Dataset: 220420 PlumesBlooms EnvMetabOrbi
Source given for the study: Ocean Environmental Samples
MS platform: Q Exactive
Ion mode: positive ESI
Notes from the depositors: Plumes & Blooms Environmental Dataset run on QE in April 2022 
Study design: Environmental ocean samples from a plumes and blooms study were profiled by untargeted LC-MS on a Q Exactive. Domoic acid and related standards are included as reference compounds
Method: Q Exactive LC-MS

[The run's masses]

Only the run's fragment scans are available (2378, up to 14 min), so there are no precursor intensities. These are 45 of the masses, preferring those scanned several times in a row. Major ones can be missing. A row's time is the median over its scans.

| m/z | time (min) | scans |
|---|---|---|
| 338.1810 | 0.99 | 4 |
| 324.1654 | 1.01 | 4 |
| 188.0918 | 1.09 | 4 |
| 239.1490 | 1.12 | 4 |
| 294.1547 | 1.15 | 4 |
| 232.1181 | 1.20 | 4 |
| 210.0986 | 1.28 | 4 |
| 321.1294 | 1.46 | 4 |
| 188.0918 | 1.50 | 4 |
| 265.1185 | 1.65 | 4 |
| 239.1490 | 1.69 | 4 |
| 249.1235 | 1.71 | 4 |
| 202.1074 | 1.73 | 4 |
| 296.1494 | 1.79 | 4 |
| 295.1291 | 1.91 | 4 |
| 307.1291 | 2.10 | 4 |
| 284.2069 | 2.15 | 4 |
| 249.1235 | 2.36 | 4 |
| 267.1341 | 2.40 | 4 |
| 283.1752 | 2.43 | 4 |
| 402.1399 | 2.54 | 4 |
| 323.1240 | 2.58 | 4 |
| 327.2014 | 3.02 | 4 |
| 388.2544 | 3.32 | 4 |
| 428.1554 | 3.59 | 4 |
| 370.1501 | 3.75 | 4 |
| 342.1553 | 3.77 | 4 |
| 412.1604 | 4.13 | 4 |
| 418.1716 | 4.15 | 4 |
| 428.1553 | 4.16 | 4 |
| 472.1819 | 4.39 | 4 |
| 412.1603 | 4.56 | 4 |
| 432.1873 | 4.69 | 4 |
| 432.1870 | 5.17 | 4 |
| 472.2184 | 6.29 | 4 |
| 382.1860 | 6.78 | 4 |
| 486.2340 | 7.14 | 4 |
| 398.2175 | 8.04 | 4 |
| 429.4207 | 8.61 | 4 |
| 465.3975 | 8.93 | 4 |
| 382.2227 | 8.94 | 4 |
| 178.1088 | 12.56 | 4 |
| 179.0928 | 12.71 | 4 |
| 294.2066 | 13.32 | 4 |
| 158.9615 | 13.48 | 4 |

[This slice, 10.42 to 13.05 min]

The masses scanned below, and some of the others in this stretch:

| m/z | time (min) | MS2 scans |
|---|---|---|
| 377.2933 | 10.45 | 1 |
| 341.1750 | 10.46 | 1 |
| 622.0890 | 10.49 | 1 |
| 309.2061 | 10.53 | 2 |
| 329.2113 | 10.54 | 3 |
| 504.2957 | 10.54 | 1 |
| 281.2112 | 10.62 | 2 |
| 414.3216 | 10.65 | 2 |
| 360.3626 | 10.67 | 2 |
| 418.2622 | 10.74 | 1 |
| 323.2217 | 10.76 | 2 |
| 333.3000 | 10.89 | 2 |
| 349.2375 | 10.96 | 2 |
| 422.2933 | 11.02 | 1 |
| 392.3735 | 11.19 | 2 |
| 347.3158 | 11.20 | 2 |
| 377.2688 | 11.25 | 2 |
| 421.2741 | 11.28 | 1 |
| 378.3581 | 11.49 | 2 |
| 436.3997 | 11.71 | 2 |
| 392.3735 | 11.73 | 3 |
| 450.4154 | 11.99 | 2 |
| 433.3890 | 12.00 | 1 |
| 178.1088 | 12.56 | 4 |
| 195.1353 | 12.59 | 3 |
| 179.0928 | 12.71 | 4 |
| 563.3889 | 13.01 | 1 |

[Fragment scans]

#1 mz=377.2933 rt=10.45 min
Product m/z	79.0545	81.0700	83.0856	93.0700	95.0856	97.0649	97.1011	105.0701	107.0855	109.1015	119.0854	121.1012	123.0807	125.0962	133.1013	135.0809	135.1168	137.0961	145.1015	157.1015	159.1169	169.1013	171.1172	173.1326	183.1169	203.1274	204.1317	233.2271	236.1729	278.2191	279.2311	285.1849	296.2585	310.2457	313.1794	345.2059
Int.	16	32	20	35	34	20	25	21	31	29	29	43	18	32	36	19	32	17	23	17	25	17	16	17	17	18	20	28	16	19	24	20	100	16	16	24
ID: Fragments with one fitting formula: 173.1326 C13H17+, 171.1172 C13H15+, 169.1013 C13H13+, 159.1169 C12H15+, 157.1015 C12H13+, 145.1015 C11H13+, 137.0961 C9H13O+, 135.1168 C10H15+, 135.0809 C9H11O+, 133.1013 C10H13+, 125.0962 C8H13O+, 123.0807 C8H11O+, 121.1012 C9H13+, 119.0854 C9H11+, 109.1015 C8H13+, 107.0855 C8H11+, 105.0701 C8H9+, 97.1011 C7H13+, 97.0649 C6H9O+, 95.0856 C7H11+, 93.0700 C7H9+, 83.0856 C6H11+, 81.0700 C6H9+, 79.0545 C6H7+.

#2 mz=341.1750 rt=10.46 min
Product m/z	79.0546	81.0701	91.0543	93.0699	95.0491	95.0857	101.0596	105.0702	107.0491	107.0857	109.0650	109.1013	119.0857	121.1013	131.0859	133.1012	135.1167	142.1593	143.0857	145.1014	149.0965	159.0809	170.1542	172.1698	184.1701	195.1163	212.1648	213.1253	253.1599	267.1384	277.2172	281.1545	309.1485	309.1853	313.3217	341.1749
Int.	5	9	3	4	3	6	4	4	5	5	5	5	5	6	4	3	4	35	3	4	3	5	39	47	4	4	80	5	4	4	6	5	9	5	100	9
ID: Tentative composition C21H25O4+. Possibly formed in the source. Some main peaks are unassigned, so the spectrum may be mixed.

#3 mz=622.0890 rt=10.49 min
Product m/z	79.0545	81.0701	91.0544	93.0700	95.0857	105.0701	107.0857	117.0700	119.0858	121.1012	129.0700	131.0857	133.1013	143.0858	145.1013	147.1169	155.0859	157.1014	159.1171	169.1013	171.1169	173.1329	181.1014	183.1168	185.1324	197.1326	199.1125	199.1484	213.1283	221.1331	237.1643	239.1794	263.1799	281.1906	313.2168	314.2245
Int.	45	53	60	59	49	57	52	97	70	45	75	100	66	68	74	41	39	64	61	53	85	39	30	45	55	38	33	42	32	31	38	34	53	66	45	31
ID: Tentative formulas, best first: C22H24NO20+ 0.75. Assuming C22H24NO20+: assigned product ions: 213.1283 C15H17O+, 199.1484 C15H19+, 199.1125 C14H15O+, 197.1326 C15H17+, 185.1324 C14H17+, 183.1168 C14H15+, 181.1014 C14H13+, 173.1329 C13H17+, 171.1169 C13H15+, 169.1013 C13H13+, 159.1171 C12H15+, 157.1014 C12H13+, 155.0859 C12H11+, 147.1169 C11H15+, 145.1013 C11H13+, 143.0858 C11H11+, 133.1013 C10H13+, 131.0857 C10H11+, 129.0700 C10H9+, 121.1012 C9H13+, 119.0858 C9H11+, 117.0700 C9H9+, 107.0857 C8H11+, 105.0701 C8H9+, 95.0857 C7H11+, 93.0700 C7H9+, 91.0544 C7H7+, 81.0701 C6H9+, 79.0545 C6H7+.

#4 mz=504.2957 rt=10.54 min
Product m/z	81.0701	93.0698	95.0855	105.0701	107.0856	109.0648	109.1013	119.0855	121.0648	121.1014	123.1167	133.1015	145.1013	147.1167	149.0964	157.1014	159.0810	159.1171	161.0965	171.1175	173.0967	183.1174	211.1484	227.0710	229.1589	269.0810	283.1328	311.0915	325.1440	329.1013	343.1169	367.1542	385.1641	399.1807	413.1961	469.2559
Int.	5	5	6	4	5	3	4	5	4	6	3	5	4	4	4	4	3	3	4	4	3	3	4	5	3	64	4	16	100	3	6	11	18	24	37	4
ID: Fragments with one fitting formula: 133.1015 C10H13+, 121.1014 C9H13+, 119.0855 C9H11+, 107.0856 C8H11+, 95.0855 C7H11+.

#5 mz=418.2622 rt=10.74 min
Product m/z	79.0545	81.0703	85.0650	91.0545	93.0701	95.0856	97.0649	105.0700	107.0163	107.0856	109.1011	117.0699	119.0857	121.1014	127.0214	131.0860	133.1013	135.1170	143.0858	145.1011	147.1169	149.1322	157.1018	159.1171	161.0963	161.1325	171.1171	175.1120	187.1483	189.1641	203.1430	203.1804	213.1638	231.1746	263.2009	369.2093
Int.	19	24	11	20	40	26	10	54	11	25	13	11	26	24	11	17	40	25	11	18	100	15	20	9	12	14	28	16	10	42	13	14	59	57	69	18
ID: Tentative formulas, best first: C21H40NO5S+ 0.65; C24H37ClN3O+ 0.15. Top candidate: [M+H]+ of C21H39NO5S. Assuming C21H40NO5S+: fragments: 369.2093 C20H33O4S+, 263.2009 C17H27O2+, 213.1638 C16H21+, 203.1804 C15H23+, 203.1430 C14H19O+, 189.1641 C14H21+, 187.1483 C14H19+, 175.1120 C12H15O+, 171.1171 C13H15+, 161.1325 C12H17+, 161.0963 C11H13O+, 159.1171 C12H15+, 157.1018 C12H13+, 149.1322 C11H17+, 147.1169 C11H15+, 145.1011 C11H13+, 143.0858 C11H11+, 135.1170 C10H15+, 133.1013 C10H13+, 131.0860 C10H11+, 127.0214 C6H7OS+, 121.1014 C9H13+, 119.0857 C9H11+, 117.0699 C9H9+, 109.1011 C8H13+, 107.0856 C8H11+, 107.0163 C3H7O2S+, 105.0700 C8H9+, 97.0649 C6H9O+, 95.0856 C7H11+, 93.0701 C7H9+, 91.0545 C7H7+, 85.0650 C5H9O+, 81.0703 C6H9+, 79.0545 C6H7+.

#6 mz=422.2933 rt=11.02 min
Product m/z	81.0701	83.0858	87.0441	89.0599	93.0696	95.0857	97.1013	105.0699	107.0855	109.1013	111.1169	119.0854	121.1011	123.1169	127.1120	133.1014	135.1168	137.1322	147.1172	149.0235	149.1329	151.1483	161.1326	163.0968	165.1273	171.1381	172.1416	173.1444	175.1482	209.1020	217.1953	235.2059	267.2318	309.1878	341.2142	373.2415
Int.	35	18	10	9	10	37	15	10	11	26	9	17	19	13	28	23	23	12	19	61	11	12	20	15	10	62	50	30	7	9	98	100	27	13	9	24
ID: Tentative composition C21H44NO5S+.
Peaks: 373.2415 = C20H37O4S+; 341.2142 = C19H33O3S+; 309.1878 = C18H29O2S+; 267.2318 = C17H31O2+; 217.1953 = C16H25+; 171.1381 = C10H19O2+; 165.1273 = C11H17O+; 163.0968 = C7H15O4+; 161.1326 = C12H17+; 151.1483 = C11H19+; 149.1329 = C11H17+; 147.1172 = C11H15+; 137.1322 = C10H17+; 135.1168 = C10H15+; 133.1014 = C10H13+; 127.1120 = C8H15O+; 123.1169 = C9H15+; 121.1011 = C9H13+; 119.0854 = C9H11+; 111.1169 = C8H15+; 109.1013 = C8H13+; 107.0855 = C8H11+; 105.0699 = C8H9+; 97.1013 = C7H13+; 95.0857 = C7H11+; 93.0696 = C7H9+; 87.0441 = C4H7O2+; 83.0858 = C6H11+; 81.0701 = C6H9+

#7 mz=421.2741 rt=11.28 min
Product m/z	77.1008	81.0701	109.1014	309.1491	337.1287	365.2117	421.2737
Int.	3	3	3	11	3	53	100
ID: Tentative composition C28H37O3+.
Peaks: 421.2737 = C28H37O3+ (precursor); 365.2117 = C24H29O3+; 309.1491 = C20H21O3+; 109.1014 = C8H13+; 81.0701 = C6H9+

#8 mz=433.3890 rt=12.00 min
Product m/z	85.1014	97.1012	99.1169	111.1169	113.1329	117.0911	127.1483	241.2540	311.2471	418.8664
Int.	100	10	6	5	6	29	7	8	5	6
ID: Ion C25H53O5+, likely [M+H]+ of C25H52O5; structure open. Class: Organooxygen compounds. This scan alone may not settle the call.
Peaks: 127.1483 = C9H19+; 117.0911 = C6H13O2+; 113.1329 = C8H17+; 111.1169 = C8H15+; 99.1169 = C7H15+; 97.1012 = C7H13+; 85.1014 = C6H13+
Possible structures for C25H52O5 [M+H]+ (probability): CCCCCCCCCCCCCOCC(C)OCC(C)OCC(C)OCC(C)O (in silico) 0.15; something else 0.85

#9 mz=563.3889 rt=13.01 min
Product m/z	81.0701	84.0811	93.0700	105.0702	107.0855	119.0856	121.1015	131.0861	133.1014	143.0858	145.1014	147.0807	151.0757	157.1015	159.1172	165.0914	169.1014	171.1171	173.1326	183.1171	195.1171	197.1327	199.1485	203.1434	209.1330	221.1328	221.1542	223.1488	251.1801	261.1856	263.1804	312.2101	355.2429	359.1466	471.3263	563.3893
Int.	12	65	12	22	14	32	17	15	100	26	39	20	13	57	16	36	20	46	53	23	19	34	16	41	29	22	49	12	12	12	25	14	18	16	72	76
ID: Fragments with one fitting formula: 173.1326 C13H17+, 171.1171 C13H15+, 169.1014 C13H13+, 165.0914 C10H13O2+, 159.1172 C12H15+, 157.1015 C12H13+, 151.0757 C9H11O2+, 145.1014 C11H13+, 143.0858 C11H11+, 133.1014 C10H13+, 131.0861 C10H11+, 121.1015 C9H13+, 119.0856 C9H11+, 107.0855 C8H11+, 105.0702 C8H9+, 93.0700 C7H9+, 84.0811 C5H10N+, 81.0701 C6H9+.

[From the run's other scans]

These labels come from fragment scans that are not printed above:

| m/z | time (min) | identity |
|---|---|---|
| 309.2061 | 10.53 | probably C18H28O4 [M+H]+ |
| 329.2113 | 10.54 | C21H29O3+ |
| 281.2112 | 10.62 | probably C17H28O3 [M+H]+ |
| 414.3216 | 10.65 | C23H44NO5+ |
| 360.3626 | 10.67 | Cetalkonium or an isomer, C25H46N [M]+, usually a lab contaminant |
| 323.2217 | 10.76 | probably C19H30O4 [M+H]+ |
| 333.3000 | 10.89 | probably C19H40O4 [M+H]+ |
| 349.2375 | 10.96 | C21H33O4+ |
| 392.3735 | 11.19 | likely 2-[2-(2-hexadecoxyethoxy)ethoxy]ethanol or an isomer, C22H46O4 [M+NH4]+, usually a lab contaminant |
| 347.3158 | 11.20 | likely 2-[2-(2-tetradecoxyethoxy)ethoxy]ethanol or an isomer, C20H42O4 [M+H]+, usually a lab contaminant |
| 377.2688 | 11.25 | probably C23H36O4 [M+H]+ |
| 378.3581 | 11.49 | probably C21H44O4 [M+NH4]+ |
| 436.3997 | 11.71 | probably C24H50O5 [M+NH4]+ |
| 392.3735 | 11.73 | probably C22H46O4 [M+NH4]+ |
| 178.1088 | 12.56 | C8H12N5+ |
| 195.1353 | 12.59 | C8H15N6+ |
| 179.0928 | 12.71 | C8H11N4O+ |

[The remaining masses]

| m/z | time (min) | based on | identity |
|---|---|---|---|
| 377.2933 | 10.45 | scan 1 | unassigned |
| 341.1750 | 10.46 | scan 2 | tentatively C21H25O4+ (the spectrum may be mixed) |
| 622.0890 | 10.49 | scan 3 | unassigned |
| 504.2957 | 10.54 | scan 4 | unassigned |
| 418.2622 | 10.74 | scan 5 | unassigned |
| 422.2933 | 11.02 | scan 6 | tentatively C21H44NO5S+ |
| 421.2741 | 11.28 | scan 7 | tentatively C28H37O3+ |
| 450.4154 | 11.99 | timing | probably [M+NH4]+ of the molecule that gives 433.3890 (C25H52O5) |
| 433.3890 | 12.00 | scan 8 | probably C25H52O5 [M+H]+ |
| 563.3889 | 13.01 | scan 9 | unassigned |

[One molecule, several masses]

- At 12.00 min, 2 masses probably come from one molecule, C25H52O5: 433.3890 [M+H]+ and 450.4154 [M+NH4]+.